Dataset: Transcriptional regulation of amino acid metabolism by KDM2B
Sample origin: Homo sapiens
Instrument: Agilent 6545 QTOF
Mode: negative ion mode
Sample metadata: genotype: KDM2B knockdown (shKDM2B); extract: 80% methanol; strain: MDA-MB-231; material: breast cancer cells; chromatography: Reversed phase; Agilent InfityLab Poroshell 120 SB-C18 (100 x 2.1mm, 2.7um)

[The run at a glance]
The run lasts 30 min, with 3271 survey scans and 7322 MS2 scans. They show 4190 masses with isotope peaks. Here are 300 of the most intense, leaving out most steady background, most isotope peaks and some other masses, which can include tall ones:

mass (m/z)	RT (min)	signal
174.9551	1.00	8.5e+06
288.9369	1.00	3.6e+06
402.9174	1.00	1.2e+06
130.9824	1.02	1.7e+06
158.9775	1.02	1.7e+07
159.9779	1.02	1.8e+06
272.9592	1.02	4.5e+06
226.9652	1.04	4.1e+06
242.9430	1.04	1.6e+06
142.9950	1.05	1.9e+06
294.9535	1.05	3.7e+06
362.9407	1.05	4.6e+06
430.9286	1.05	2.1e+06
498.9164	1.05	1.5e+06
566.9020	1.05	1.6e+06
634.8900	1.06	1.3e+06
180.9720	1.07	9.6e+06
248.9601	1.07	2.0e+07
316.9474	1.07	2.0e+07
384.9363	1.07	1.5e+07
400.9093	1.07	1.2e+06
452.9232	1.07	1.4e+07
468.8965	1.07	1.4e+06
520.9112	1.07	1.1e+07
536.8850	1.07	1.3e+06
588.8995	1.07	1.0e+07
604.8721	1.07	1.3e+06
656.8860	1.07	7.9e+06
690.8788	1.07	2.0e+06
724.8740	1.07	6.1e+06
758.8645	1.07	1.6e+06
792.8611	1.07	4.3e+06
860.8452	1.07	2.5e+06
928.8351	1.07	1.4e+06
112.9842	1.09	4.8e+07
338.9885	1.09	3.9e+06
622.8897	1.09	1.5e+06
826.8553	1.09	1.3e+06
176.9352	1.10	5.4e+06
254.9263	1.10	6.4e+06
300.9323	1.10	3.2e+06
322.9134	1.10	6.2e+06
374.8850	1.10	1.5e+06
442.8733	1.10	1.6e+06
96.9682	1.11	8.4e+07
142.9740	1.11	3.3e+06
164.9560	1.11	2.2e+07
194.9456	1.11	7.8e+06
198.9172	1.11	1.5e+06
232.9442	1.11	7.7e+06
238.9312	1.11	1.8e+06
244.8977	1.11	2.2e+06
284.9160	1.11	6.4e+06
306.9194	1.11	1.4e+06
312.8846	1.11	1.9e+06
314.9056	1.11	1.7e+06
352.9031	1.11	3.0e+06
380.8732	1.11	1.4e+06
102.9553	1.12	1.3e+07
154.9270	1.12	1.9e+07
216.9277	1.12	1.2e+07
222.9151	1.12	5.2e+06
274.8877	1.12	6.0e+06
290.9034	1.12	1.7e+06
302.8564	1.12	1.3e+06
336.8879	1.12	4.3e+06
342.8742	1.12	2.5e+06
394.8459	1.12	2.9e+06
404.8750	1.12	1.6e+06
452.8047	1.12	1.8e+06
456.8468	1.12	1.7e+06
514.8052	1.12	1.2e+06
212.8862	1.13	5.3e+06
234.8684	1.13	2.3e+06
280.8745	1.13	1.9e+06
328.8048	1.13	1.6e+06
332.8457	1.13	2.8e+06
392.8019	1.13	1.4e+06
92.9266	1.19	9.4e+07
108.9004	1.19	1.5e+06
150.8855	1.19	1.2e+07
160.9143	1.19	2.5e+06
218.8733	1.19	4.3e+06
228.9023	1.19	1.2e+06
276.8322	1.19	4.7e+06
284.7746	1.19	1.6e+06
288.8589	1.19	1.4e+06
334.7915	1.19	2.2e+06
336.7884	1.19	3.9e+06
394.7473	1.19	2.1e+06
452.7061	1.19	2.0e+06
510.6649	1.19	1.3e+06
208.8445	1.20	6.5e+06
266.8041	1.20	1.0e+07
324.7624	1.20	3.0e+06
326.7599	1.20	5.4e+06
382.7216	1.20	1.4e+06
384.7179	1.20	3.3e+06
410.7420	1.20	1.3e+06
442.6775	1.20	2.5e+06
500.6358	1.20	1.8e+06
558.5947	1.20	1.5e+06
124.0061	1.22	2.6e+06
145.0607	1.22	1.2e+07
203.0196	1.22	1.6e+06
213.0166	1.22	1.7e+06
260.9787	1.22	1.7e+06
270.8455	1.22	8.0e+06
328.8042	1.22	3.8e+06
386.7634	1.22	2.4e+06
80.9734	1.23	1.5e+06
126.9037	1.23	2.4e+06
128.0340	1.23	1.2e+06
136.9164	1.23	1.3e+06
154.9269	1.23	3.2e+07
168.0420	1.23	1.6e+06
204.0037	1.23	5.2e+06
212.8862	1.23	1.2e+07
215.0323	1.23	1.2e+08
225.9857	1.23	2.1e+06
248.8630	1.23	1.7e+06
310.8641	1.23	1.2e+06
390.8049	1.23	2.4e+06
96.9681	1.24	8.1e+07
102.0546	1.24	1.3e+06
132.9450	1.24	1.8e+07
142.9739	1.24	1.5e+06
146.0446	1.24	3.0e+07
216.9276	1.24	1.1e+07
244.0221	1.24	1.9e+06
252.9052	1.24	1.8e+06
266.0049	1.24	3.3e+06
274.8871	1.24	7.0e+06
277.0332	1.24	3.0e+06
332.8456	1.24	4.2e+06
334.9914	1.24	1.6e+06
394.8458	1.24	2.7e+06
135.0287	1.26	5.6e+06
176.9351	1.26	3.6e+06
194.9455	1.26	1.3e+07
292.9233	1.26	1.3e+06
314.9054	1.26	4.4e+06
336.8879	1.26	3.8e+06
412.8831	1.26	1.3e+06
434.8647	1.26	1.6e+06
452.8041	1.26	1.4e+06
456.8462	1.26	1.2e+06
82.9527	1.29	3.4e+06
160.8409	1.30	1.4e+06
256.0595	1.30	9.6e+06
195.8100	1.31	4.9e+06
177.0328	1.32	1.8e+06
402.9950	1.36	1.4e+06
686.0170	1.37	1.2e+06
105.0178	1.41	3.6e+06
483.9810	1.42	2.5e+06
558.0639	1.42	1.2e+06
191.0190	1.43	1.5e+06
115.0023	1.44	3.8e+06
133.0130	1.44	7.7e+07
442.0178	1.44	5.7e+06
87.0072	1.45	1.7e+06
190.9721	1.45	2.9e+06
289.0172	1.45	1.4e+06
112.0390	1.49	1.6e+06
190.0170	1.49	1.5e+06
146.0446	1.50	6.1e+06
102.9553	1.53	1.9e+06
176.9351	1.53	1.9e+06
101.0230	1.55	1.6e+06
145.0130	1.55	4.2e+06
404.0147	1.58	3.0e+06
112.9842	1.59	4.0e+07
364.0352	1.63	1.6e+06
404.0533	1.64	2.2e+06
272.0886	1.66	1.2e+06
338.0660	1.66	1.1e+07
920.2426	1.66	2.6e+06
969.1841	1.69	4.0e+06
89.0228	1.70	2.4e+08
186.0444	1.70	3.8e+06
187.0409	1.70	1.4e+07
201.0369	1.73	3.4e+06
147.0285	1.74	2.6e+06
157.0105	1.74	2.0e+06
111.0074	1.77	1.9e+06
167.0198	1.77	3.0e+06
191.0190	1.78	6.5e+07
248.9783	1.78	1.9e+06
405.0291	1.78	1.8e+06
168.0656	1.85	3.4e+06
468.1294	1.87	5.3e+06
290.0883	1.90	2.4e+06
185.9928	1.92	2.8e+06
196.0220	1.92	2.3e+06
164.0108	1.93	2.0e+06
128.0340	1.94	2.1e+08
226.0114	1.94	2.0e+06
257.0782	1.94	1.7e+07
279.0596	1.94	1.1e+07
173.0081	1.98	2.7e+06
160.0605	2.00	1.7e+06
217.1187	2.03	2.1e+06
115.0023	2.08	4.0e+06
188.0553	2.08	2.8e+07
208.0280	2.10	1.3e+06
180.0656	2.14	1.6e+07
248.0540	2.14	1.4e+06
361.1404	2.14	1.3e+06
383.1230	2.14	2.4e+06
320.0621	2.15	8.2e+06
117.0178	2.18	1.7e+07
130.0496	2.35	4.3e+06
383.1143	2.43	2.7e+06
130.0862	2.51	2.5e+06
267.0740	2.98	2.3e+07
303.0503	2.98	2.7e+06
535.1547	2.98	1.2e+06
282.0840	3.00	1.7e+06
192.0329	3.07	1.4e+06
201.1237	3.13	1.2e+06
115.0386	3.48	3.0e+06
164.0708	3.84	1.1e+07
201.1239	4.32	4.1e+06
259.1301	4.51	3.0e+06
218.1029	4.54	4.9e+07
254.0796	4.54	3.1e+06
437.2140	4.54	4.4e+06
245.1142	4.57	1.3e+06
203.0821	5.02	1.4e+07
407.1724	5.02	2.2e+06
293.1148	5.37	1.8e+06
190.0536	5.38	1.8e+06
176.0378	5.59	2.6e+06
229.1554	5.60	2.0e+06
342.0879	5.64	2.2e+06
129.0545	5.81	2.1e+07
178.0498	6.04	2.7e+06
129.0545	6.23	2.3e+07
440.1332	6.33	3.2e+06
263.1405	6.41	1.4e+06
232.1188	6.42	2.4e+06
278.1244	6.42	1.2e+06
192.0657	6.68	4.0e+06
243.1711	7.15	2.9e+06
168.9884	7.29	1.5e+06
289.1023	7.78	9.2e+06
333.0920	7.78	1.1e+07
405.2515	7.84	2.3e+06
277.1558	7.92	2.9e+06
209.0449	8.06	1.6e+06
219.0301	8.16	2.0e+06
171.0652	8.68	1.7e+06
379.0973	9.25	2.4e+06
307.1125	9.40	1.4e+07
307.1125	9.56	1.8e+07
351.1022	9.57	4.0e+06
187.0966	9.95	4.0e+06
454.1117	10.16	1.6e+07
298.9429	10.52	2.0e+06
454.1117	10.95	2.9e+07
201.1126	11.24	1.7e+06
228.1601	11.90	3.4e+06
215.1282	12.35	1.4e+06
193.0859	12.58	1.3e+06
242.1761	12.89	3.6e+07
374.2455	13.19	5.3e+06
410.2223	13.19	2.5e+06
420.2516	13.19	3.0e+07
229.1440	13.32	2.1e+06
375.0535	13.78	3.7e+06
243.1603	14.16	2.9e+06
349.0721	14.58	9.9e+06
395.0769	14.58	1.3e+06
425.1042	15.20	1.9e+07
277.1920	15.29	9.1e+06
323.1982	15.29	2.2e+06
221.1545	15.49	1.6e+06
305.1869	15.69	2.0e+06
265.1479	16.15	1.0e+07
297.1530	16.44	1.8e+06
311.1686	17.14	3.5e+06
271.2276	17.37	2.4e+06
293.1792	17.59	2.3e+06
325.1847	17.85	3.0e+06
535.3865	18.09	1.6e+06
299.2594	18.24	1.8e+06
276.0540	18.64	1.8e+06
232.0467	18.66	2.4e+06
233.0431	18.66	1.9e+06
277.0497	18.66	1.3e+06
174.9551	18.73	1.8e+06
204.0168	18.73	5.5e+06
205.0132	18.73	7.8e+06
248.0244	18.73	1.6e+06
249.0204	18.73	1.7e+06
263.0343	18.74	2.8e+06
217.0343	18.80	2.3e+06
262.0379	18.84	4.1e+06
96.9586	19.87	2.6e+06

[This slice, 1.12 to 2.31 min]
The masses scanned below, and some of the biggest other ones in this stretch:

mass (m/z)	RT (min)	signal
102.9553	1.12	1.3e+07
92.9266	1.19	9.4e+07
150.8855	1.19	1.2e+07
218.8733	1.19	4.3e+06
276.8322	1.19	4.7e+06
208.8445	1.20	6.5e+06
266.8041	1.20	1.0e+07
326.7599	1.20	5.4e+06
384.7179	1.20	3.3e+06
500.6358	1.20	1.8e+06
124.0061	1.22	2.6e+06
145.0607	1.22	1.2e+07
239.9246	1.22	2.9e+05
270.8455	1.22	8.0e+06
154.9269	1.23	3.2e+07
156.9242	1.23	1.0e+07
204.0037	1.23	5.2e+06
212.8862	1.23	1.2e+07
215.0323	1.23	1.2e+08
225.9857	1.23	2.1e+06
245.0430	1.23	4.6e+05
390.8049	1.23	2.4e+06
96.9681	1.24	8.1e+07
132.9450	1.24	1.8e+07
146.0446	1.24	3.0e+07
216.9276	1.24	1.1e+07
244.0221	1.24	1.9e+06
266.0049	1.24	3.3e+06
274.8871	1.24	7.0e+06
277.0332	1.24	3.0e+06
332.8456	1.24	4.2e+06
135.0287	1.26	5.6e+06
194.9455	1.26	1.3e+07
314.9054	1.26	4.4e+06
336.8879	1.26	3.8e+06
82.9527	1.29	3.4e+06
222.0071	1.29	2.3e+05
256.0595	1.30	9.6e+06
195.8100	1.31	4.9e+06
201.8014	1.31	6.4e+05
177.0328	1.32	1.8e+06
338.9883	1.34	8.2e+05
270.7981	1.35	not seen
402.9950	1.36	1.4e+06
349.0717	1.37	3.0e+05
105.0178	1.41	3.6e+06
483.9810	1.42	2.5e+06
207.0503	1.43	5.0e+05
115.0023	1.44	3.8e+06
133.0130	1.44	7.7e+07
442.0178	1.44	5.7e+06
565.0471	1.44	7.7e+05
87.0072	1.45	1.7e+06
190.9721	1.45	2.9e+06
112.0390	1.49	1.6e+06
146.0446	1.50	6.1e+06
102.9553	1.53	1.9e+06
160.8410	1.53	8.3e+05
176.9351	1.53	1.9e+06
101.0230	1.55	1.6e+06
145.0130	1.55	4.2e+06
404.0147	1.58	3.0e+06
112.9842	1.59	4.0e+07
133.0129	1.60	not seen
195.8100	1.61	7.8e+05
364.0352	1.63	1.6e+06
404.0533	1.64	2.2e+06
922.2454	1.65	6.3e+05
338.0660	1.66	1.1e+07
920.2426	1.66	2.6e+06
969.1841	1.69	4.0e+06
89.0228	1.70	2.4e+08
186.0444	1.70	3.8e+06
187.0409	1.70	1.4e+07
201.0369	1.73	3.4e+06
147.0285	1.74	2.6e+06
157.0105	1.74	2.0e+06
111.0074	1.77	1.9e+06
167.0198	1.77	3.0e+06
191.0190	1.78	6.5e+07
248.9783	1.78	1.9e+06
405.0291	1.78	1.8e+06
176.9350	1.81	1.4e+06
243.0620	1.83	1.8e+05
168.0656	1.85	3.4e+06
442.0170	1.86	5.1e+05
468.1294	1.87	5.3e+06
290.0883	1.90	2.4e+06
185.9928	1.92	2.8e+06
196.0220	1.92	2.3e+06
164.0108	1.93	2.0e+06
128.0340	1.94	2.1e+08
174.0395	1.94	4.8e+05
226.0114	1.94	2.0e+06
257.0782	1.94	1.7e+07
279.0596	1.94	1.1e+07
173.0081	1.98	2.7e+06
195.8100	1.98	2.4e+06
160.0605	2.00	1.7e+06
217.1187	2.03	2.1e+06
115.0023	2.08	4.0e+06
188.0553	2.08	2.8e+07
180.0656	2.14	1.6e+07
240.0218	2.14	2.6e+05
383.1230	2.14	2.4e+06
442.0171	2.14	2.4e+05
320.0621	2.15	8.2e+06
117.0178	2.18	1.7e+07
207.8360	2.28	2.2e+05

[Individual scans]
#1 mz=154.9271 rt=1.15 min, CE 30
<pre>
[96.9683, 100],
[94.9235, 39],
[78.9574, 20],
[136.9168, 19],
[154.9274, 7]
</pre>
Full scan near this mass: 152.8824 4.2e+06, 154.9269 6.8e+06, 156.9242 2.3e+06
Likely inorganic or metal-containing ion. (p = 0.80)

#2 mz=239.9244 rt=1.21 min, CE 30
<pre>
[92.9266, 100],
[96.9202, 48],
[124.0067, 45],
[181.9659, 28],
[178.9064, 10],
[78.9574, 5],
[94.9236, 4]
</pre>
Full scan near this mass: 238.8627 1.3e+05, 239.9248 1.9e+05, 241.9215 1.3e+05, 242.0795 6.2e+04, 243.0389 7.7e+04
Likely inorganic or metal-containing ion. (p = 0.65)

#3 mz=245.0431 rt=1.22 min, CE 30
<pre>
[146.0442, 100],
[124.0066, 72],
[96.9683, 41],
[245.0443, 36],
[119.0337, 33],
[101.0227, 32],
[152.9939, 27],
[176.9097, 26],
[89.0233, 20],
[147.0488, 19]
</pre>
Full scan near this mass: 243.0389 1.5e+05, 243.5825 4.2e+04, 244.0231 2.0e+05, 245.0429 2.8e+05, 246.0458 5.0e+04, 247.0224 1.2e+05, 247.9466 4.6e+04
Best ion formula, uncertain: C6H14O8P-.

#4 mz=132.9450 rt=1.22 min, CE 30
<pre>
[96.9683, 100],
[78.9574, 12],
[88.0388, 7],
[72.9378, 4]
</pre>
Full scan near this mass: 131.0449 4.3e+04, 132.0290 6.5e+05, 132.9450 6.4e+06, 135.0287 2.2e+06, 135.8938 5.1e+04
Likely inorganic or metal-containing ion. (p = 0.80)

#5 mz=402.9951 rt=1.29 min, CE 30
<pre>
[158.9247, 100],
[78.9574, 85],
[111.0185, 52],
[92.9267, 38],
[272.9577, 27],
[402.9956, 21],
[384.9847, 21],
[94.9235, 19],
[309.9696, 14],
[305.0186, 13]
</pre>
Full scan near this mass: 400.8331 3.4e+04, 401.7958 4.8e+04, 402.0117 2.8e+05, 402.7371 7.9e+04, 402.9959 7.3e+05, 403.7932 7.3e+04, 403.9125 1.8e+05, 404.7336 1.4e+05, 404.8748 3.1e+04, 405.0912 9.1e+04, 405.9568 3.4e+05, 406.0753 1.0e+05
Likely Uridine 5'-diphosphate, O=c1ccn(C2OC(COP(=O)(O)OP(=O)(O)O)C(O)C2O)c(=O)[nH]1 (C9H14N2O12P2, [M-H]-). Much of the strong signal is not assigned to this ion.

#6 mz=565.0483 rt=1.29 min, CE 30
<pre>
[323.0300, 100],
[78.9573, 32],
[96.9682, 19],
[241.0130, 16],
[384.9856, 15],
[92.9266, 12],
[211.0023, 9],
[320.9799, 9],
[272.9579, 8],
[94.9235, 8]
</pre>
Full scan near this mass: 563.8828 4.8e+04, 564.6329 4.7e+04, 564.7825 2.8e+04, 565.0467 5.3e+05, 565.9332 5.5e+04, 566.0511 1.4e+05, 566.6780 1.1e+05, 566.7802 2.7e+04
[M-H]-, C15H24N2O17P2, O=c1nc(O)ccn1C1OC(COP(=O)(O)OP(=O)(O)OC2OC(CO)C(O)C(O)C2O)C(O)C1O, Uridine diphosphate glucose [level 2] A positional isomer or stereoisomer could give the same spectrum. Class: Nucleosides, nucleotides, and analogues / Pyrimidine nucleotides.
Peaks:
  m/z 323.0300 C14H12O7P-
  m/z 96.9682 H2O4P-

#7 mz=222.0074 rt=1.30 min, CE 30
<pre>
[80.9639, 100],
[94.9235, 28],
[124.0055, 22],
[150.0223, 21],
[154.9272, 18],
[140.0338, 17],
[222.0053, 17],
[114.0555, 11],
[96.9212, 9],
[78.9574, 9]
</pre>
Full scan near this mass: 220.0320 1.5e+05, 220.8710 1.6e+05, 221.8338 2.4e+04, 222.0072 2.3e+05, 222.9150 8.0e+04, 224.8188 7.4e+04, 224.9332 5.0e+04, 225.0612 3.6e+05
Candidate ion formulas, none certain: C6H8NO6S-, score 0.31. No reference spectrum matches.

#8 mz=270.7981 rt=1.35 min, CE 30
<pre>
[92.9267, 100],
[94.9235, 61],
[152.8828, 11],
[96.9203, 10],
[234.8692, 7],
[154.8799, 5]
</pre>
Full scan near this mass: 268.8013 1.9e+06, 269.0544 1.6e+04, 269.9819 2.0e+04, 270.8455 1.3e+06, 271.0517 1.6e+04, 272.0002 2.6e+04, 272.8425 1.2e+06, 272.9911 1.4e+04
Likely inorganic or metal-containing ion. (p = 0.80)

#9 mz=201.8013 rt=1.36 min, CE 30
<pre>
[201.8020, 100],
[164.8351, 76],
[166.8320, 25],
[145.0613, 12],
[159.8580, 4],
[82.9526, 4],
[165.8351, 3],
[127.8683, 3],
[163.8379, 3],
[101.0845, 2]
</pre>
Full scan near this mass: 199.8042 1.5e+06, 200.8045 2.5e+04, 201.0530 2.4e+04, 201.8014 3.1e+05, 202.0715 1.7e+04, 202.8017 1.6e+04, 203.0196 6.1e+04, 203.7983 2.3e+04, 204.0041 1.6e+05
Likely inorganic or metal-containing ion. (p = 0.80)

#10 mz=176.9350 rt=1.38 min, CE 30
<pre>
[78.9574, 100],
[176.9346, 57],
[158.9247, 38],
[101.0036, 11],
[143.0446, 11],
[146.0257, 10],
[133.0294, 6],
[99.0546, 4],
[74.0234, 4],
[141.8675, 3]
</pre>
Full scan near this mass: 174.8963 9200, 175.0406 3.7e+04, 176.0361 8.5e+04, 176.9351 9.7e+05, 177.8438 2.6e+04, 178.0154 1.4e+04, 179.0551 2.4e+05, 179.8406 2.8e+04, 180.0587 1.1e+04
Mass differences fit H3PO4 to 78.9574. No formula scored well. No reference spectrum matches.

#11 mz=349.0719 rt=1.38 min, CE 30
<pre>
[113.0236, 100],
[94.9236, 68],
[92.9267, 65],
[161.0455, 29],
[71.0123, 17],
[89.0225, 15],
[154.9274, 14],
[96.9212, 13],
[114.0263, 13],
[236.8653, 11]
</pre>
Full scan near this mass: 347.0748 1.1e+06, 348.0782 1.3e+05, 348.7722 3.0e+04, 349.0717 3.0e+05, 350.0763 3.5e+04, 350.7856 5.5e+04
No formula scored well. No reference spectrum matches.

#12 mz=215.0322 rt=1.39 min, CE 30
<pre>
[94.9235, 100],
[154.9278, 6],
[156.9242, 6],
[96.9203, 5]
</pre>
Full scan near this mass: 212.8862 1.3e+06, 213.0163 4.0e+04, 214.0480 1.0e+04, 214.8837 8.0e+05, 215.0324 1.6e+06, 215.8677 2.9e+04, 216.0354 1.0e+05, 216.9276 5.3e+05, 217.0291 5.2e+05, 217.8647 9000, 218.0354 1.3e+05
Likely inorganic or metal-containing ion. (p = 0.80)

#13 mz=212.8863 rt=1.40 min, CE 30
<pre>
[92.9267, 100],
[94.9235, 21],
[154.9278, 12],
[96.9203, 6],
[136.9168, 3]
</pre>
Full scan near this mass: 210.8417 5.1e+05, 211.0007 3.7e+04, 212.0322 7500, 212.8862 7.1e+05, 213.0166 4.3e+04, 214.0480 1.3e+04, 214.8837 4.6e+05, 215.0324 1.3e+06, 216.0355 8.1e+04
Likely inorganic or metal-containing ion. (p = 0.80)

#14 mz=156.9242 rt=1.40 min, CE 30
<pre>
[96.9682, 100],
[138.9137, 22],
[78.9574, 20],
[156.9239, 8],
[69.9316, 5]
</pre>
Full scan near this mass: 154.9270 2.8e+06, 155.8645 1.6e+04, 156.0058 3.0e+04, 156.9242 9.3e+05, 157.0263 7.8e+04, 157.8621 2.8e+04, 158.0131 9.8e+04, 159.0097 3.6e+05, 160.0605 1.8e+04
Likely inorganic or metal-containing ion. (p = 0.80)

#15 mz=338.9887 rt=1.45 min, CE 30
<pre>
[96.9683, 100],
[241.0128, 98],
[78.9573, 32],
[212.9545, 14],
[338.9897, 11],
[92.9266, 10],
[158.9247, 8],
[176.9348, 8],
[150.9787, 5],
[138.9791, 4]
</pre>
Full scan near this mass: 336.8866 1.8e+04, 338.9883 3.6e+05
Best ion formula, uncertain: C6H13O12P2-. Another ion of the same compound would help confirm this.

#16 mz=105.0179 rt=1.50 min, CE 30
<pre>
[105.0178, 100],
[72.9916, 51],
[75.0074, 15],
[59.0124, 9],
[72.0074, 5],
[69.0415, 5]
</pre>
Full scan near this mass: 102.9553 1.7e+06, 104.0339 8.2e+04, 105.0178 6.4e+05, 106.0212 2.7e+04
Mass differences fit CH2O to 75.0074, CH4O to 72.9916, CH2O2 to 59.0124. No formula scored well. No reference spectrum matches.

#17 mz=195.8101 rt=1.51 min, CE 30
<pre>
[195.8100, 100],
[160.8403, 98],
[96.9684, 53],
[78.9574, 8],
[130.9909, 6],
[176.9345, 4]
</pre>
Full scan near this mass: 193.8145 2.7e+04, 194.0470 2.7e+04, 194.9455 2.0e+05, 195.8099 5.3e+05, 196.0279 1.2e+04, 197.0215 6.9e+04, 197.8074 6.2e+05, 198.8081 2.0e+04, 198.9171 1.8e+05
Likely inorganic or metal-containing ion. (p = 0.80)

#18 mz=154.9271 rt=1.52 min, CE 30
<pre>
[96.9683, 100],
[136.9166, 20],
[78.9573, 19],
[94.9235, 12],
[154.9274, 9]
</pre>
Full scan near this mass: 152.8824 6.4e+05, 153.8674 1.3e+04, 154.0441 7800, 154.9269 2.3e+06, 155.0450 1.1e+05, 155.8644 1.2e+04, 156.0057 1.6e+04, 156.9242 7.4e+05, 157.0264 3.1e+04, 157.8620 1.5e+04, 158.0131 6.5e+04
Likely inorganic or metal-containing ion. (p = 0.80)

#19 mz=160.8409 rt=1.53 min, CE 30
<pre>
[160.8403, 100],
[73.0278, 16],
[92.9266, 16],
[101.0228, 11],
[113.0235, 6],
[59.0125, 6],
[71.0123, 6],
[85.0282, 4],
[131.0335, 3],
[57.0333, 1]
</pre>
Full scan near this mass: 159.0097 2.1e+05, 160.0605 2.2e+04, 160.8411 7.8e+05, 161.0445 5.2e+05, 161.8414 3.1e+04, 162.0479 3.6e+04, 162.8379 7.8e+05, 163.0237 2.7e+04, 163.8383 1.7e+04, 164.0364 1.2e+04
No formula scored well. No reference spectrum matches.

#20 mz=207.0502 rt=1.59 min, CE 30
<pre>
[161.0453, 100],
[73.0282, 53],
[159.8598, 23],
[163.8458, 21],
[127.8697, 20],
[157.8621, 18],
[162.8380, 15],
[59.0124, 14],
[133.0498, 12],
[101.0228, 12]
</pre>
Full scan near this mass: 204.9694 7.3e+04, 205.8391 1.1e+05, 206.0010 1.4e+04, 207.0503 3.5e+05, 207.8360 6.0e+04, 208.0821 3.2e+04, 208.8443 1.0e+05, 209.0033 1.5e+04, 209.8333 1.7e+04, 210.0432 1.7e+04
Best ion formula, uncertain: C7H11O7-. This scan alone may not settle the call.

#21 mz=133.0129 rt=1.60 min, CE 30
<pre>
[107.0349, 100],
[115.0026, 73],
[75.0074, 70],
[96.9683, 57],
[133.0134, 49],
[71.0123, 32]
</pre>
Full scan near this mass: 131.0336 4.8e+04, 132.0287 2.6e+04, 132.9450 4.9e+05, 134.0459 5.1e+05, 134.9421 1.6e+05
C4H5O5-; most likely C4H6O5 as [M-H]-. No structure assigned. (p = 0.89).
Peaks:
  m/z 133.0134 C4H5O5- precursor
  m/z 115.0026 C4H3O4-
  m/z 75.0074 C2H3O3-
  m/z 71.0123 C3H3O2-
Structure candidates for C4H6O5 [M-H]-, most likely first:
  Malic acid, O=C(O)CC(O)C(=O)O 28%
  2,3-dihydroxy-4-oxobutanoic acid, O=CC(O)C(O)C(=O)O 7%
  2,4,4-trihydroxybut-3-enoic acid, O=C(O)C(O)C=C(O)O 6%
  4,4-dihydroxy-3-oxobutanoic acid, O=C(O)CC(=O)C(O)O 4%
  2,3,4-trihydroxybut-3-enoic acid, O=C(O)C(O)C(O)=CO 4%
  not listed 51%

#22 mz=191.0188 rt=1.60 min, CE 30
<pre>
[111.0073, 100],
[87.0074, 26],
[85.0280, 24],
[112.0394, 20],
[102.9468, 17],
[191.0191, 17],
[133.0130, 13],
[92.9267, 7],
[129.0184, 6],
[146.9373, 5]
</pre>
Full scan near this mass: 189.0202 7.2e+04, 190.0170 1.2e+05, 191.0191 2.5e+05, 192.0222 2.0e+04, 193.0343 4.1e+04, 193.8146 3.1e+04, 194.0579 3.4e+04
The ion is C6H7O7-. (p = 1.00). Class: Carboxylic acids and derivatives.
Peaks:
  m/z 191.0191 C6H7O7- precursor
  m/z 133.0130 C4H5O5-
  m/z 129.0184 C5H5O4-
  m/z 111.0073 C5H3O3-
  m/z 87.0074 C3H3O3-
  m/z 85.0280 C4H5O2-

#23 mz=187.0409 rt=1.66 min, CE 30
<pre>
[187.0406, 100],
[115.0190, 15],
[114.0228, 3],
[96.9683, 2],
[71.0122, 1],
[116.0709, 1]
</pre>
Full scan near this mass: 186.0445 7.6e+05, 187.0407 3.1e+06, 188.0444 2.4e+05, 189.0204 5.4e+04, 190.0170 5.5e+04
Candidate ion formulas, none certain: C8H8FO4-, score 0.96. If right, neutral C8H9FO4, [M-H]-. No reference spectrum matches.

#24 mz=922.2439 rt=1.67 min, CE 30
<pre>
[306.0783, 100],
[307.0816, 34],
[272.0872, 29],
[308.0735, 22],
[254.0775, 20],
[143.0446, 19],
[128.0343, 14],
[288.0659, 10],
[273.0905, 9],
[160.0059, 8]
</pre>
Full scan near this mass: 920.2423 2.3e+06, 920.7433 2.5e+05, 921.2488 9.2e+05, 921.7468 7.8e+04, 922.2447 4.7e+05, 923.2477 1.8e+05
No formula scored well. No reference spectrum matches.

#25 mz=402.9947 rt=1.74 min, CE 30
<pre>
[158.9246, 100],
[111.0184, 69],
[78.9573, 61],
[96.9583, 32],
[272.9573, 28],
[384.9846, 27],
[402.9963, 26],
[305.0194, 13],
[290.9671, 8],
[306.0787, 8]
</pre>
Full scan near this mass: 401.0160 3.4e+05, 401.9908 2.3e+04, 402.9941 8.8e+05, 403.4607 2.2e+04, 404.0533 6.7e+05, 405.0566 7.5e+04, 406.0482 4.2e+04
C9H14N2O12P2, seen as [M-H]-. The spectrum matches Uridine 5'-diphosphate, O=c1nc(O)ccn1C1OC(COP(=O)(O)OP(=O)(O)O)C(O)C1O (MSI level 2). No standard was run, so an isomer is possible. Compound class: Nucleosides, nucleotides, and analogues > Pyrimidine nucleotides.
Peaks:
  m/z 402.9963 C9H13N2O12P2- precursor
  m/z 272.9573 C8H5NO6P2-•
  m/z 111.0184 C4H3N2O2- (*n1ccc(O)nc1=O)

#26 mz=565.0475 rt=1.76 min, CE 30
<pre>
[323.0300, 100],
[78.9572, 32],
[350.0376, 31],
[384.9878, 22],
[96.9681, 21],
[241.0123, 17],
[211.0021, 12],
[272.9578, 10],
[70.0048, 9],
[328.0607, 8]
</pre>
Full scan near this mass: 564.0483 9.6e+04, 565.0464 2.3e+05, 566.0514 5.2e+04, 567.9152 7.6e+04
Likely Uridine diphosphate glucose, O=c1nc(O)ccn1C1OC(COP(=O)(O)OP(=O)(O)OC2OC(CO)C(O)C(O)C2O)C(O)C1O or a close isomer (C15H24N2O17P2, [M-H]-). (p = 0.86). Class: Pyrimidine nucleotides.
Peaks:
  m/z 350.0376 C8H18NO10P2-
  m/z 323.0300 C14H12O7P-
  m/z 96.9681 H2O4P-

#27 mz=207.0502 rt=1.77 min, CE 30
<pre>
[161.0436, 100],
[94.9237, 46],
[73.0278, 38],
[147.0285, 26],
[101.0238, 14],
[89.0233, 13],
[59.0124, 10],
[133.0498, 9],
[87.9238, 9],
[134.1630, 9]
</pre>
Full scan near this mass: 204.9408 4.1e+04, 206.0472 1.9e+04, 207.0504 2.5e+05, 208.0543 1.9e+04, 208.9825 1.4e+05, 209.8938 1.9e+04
Best ion formula, uncertain: C7H11O7-. (p = 0.85).
Peaks:
  m/z 161.0436 C6H9O5-
  m/z 147.0285 C5H7O5-
  m/z 133.0498 C5H9O4-
  m/z 101.0238 C4H5O3-
  m/z 89.0233 C3H5O3-
  m/z 59.0124 C2H3O2-

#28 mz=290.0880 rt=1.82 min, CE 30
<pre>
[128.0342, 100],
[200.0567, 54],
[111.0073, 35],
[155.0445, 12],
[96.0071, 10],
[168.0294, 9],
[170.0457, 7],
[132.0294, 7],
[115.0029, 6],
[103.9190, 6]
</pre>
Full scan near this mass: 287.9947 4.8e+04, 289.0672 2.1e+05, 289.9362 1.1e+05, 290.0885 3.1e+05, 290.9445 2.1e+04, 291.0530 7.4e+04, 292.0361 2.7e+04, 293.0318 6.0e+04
C11H16NO8-; most likely C11H17NO8 as [M-H]-. No structure assigned. (p = 0.90).
Peaks:
  m/z 168.0294 C7H6NO4-
  m/z 132.0294 C4H6NO4-
  m/z 128.0342 C5H6NO3-
  m/z 115.0029 C4H3O4-
  m/z 111.0073 C5H3O3-
Structure candidates for C11H17NO8 [M-H]-, most likely first:
  N-Fructosyl pyroglutamate, O=C(O)C1CCC(=O)N1CC1(O)OC(CO)C(O)C1O 5%
  O=CC(O)C(O)C(O)C(O)COC(=O)C1CCC(=O)N1 5%
  not listed 90%

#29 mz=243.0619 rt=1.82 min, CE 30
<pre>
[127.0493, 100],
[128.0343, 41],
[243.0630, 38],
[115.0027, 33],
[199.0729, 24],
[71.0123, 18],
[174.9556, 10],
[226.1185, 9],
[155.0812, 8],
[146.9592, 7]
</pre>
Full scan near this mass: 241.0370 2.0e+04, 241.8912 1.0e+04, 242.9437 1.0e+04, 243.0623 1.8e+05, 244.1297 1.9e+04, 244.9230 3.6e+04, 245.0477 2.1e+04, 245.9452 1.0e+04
Best ion formula, uncertain: C9H11N2O6-. Another ion of the same compound would help confirm this. (p = 0.81).
Peaks:
  m/z 243.0630 C9H11N2O6- precursor
  m/z 155.0812 C7H11N2O2-
  m/z 128.0343 C5H6NO3-
  m/z 127.0493 C5H7N2O2-
  m/z 115.0027 C4H3O4-
  m/z 71.0123 C3H3O2-

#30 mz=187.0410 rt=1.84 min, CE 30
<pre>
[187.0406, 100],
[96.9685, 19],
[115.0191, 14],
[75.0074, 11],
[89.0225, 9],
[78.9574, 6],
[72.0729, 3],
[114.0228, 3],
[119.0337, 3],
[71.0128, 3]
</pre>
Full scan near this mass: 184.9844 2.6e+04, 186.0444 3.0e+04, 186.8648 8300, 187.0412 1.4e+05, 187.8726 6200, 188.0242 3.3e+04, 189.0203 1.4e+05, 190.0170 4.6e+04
No formula scored well. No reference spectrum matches.

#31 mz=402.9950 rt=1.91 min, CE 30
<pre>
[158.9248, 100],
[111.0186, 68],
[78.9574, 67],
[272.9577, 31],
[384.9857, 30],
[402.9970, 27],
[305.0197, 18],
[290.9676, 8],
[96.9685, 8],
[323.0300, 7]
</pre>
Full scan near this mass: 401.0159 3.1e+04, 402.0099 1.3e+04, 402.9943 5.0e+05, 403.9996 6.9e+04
Neutral formula C9H14N2O12P2 ([M-H]-); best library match Uridine 5'-diphosphate, SMILES O=c1nc(O)ccn1C1OC(COP(=O)(O)OP(=O)(O)O)C(O)C1O. Isomers are not excluded. (Nucleosides, nucleotides, and analogues / Pyrimidine nucleotides).
Peaks:
  m/z 272.9577 C8H5NO6P2-•
  m/z 111.0186 C4H3N2O2- (*n1ccc(O)nc1=O)
  m/z 96.9685 H2O4P- dihydrogen phosphate
  m/z 78.9574 O3P- metaphosphate

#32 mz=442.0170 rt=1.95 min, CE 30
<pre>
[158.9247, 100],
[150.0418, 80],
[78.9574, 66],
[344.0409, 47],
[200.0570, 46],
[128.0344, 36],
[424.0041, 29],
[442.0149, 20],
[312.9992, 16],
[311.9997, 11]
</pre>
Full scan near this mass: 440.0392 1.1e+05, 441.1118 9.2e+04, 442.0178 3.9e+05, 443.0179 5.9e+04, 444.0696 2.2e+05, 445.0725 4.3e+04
Tentatively Guanosine diphosphate, Nc1nc(=O)c2ncn(C3OC(COP(=O)(O)OP(=O)(O)O)C(O)C3O)c2[nH]1 (C10H15N5O11P2, [M-H]-). (p = 0.59). Class: Purine nucleotides.
Peaks:
  m/z 442.0149 C10H14N5O11P2- precursor
  m/z 424.0041 C10H12N5O10P2-
  m/z 128.0344 C5H6NO3-
  m/z 78.9574 O3P-
Structure candidates for C10H15N5O11P2 [M-H]-, most likely first:
  Guanosine diphosphate, Nc1nc(=O)c2ncn(C3OC(COP(=O)(O)OP(=O)(O)O)C(O)C3O)c2[nH]1 59%
  N=C1c2ncn(C3OC(COP(=O)(O)OP(=O)(O)O)C(O)C3O)c2NC2ON12 5%
  Nc1[nH]c(=O)nc2c1ncn2C1OC(COP(=O)(O)OP(=O)(O)O)C(O)C1O 3%
  not listed 33%

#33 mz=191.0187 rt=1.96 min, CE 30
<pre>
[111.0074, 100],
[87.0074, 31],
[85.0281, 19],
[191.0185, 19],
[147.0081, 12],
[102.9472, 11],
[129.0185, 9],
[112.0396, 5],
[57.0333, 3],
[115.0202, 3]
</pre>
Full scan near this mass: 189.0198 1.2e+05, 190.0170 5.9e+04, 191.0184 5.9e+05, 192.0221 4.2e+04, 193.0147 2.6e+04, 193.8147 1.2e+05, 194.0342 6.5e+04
C6H7O7-; most likely C6H8O7 as [M-H]-. No structure assigned. (p = 0.90).
Peaks:
  m/z 191.0185 C6H7O7- precursor
  m/z 129.0185 C5H5O4-
  m/z 111.0074 C5H3O3-
  m/z 87.0074 C3H3O3-
  m/z 85.0281 C4H5O2-
Structure candidates for C6H8O7 [M-H]-, most likely first:
  Citric acid, O=C(O)CC(O)(CC(=O)O)C(=O)O 27%
  2-(dioxiran-3-ylmethyl)-2-hydroxybutanedioic acid, O=C(O)CC(O)(CC1OO1)C(=O)O 5%
  not listed 68%

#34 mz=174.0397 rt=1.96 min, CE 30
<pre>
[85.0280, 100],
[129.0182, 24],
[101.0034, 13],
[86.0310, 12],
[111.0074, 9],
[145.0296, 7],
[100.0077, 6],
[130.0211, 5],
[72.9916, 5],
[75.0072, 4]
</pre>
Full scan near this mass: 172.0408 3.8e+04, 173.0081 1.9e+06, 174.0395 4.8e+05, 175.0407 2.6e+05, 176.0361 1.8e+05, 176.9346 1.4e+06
Mass differences fit CH3NO to 129.0182. No formula scored well. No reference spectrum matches.

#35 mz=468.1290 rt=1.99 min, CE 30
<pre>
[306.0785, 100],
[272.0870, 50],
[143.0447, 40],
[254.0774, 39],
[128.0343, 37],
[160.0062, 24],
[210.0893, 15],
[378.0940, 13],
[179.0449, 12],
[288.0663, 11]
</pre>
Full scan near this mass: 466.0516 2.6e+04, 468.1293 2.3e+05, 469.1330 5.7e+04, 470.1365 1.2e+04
C16H26N3O11S-; most likely C16H27N3O11S as [M-H]-. No structure assigned. (p = 0.86). Class: Carboxylic acids and derivatives.
Peaks:
  m/z 378.0940 C13H20N3O8S-
  m/z 306.0785 C15H16NO4S-
  m/z 272.0870 C10H14N3O6-
  m/z 254.0774 C12H14O6-•
  m/z 210.0893 C6H16N3O3S-
  m/z 179.0449 C8H7N2O3-
  m/z 160.0062 C5H6NO3S-
  m/z 143.0447 C5H7N2O3-
  m/z 128.0343 C5H6NO3-

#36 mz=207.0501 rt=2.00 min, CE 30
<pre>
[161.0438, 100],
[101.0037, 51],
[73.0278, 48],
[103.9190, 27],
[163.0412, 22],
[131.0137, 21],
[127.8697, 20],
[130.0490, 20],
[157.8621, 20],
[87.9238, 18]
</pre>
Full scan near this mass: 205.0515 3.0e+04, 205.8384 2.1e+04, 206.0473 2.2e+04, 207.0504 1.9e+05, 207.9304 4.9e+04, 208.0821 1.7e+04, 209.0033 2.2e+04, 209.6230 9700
Mass differences fit CH2O2 to 161.0438. No formula scored well. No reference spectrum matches.

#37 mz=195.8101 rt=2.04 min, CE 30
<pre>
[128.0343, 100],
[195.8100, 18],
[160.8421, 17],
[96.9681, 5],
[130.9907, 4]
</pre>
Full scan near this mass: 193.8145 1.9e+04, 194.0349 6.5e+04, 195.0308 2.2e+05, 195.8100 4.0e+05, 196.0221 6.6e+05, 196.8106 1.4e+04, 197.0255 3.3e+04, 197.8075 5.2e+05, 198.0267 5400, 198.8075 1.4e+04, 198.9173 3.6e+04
Likely inorganic or metal-containing ion. (p = 0.80) The spectrum may be mixed.

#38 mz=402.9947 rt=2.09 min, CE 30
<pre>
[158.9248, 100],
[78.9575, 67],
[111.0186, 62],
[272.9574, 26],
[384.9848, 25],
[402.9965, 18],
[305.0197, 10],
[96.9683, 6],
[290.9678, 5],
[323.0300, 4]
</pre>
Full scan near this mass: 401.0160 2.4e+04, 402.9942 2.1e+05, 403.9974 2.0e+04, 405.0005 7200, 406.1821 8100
Best structure, with high confidence: Uridine 5'-diphosphate, O=c1ccn(C2OC(COP(=O)(O)OP(=O)(O)O)C(O)C2O)c(=O)[nH]1 (C9H14N2O12P2, [M-H]-). (p = 0.90). Class: Pyrimidine nucleotides.
Peaks:
  m/z 272.9574 C8H5NO6P2-•
  m/z 111.0186 C4H3N2O2- (*n1ccc(=O)[nH]c1=O)
  m/z 96.9683 H2O4P- dihydrogen phosphate
  m/z 78.9575 O3P- metaphosphate
Structure candidates for C9H14N2O12P2 [M-H]-, most likely first:
  Uridine 5'-diphosphate, O=c1ccn(C2OC(COP(=O)(O)OP(=O)(O)O)C(O)C2O)c(=O)[nH]1 90%
  not listed 10%

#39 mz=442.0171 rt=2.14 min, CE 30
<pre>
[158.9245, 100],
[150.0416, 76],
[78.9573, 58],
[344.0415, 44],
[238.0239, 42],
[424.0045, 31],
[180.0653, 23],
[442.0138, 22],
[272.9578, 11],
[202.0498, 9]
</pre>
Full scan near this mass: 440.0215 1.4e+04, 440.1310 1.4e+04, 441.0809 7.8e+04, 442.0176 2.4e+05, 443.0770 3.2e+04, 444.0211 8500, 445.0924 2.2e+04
Neutral formula C10H15N5O11P2 ([M-H]-); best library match Guanosine diphosphate, SMILES Nc1nc(=O)c2ncn(C3OC(COP(=O)(O)OP(=O)(O)O)C(O)C3O)c2[nH]1. Compound class: Nucleosides, nucleotides, and analogues > Purine nucleotides.
Peaks:
  m/z 442.0138 C10H14N5O11P2- precursor
  m/z 424.0045 C10H12N5O10P2-
  m/z 272.9578 C8H5NO6P2-•

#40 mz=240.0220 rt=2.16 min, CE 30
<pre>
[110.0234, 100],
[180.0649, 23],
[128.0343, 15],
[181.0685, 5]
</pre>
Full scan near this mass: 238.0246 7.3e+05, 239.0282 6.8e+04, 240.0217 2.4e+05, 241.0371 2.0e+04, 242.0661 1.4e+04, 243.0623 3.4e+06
No formula scored well. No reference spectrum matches.

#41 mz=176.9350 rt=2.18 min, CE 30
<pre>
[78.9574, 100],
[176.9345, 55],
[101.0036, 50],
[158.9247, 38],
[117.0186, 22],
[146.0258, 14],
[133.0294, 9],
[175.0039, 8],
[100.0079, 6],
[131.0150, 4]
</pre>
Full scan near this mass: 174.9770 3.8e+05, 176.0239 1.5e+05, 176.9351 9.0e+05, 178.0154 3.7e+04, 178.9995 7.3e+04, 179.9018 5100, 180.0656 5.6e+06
Mass differences fit H3PO4 to 78.9574. No formula scored well. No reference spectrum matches.

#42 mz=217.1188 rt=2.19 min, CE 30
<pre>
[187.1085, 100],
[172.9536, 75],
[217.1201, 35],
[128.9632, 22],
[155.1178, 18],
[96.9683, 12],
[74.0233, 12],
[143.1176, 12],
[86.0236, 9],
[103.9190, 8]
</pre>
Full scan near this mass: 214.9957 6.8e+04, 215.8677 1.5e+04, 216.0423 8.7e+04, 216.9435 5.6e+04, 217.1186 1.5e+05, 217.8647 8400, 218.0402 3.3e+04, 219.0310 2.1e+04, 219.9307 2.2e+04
Best ion formula, uncertain: C9H17N2O4-. This scan alone may not settle the call.

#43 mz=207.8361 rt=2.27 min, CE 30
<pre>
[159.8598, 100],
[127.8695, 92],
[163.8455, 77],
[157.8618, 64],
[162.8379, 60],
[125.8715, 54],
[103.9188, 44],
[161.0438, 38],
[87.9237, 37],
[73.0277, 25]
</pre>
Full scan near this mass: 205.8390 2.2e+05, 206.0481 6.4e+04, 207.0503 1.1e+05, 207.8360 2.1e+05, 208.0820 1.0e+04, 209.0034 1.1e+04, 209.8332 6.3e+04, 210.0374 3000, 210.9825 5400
Likely inorganic or metal-containing ion. (p = 0.80)

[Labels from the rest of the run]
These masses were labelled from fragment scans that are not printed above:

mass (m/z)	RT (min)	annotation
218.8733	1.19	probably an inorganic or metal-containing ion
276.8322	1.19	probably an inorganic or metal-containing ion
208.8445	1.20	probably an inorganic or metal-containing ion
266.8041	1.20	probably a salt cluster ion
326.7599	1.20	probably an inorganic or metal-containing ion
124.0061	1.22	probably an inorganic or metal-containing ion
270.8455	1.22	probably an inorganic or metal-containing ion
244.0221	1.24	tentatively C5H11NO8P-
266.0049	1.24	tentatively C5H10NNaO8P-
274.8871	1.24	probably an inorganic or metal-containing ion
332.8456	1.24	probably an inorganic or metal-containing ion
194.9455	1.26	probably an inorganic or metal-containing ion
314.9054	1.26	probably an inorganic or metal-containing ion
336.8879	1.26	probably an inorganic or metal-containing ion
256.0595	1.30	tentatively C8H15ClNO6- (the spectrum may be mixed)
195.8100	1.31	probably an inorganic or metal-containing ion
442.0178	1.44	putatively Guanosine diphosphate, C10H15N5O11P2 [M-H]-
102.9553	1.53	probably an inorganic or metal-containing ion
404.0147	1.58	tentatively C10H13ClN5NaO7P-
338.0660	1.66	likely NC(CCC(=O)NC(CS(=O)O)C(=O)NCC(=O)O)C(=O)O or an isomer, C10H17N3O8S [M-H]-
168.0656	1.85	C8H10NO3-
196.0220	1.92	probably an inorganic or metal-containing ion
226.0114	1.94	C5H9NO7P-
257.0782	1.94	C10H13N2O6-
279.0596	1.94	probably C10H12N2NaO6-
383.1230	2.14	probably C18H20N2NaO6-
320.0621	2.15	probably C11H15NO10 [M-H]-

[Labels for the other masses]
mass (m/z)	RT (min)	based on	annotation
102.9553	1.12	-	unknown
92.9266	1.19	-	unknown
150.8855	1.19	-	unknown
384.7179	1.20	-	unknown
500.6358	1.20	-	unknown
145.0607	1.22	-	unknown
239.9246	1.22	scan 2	probably an inorganic or metal-containing ion
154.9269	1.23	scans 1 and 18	probably an inorganic or metal-containing ion
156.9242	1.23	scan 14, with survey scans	probably an isotope peak of 154.9269
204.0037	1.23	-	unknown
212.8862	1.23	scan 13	probably an inorganic or metal-containing ion
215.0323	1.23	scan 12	probably an inorganic or metal-containing ion
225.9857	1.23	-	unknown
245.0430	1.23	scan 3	tentatively C6H14O8P-
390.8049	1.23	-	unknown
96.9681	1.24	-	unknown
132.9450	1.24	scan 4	probably an inorganic or metal-containing ion
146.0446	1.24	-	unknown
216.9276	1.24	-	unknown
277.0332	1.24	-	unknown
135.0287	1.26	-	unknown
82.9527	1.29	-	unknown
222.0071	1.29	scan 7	unknown
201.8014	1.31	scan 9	probably an inorganic or metal-containing ion
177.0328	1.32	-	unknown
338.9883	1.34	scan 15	tentatively C6H13O12P2-
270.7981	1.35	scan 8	probably an inorganic or metal-containing ion (not in the survey scan, so doubtful)
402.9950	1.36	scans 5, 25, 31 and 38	likely Uridine 5'-diphosphate, C9H14N2O12P2 [M-H]- (the spectrum may be mixed)
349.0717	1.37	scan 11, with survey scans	probably an isotope peak of 347.0747
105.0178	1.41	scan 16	unknown
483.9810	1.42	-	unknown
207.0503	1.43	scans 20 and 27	tentatively C7H11O7-
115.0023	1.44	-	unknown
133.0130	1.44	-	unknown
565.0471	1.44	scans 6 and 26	putatively Uridine diphosphate glucose or an isomer, C15H24N2O17P2 [M-H]-
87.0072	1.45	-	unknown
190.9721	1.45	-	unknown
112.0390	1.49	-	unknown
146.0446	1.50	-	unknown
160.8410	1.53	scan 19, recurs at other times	unknown (perhaps background, or a peak's tail)
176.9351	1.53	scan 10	unknown
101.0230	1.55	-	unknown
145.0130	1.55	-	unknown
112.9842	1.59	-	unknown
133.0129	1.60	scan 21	probably C4H6O5 [M-H]- (not in the survey scan, so doubtful)
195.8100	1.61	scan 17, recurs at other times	probably an inorganic or metal-containing ion (perhaps background, or a peak's tail)
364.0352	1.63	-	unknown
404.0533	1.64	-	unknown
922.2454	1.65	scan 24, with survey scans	probably an isotope peak of 920.2426
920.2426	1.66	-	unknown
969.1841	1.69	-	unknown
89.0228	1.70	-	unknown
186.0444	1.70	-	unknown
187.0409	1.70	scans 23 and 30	unknown
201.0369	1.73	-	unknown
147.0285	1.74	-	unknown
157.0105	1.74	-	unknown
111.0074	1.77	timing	probably an in-source fragment of the molecule that gives 191.0190 (C6H8O7)
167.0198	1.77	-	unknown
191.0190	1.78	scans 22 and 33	probably C6H8O7 [M-H]-
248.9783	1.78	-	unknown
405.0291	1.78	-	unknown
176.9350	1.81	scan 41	unknown
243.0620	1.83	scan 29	tentatively C9H11N2O6-
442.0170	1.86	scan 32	tentatively Guanosine diphosphate, C10H15N5O11P2 [M-H]-
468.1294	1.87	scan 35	probably C16H27N3O11S [M-H]-
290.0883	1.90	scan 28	probably C11H17NO8 [M-H]-
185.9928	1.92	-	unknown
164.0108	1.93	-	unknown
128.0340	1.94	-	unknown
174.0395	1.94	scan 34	unknown
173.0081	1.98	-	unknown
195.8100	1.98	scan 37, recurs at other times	probably an inorganic or metal-containing ion (perhaps background, or a peak's tail)
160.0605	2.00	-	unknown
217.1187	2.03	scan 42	tentatively C9H17N2O4-
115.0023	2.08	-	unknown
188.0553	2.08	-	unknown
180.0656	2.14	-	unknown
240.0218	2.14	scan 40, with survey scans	probably an isotope peak of 238.0246
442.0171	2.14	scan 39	putatively Guanosine diphosphate, C10H15N5O11P2 [M-H]-
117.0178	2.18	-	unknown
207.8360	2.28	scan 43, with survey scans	probably an isotope peak of 205.8390

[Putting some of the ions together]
- At 1.78 min, 2 masses probably come from one molecule, C6H8O7: 191.0190 [M-H]- and 111.0074 fragment.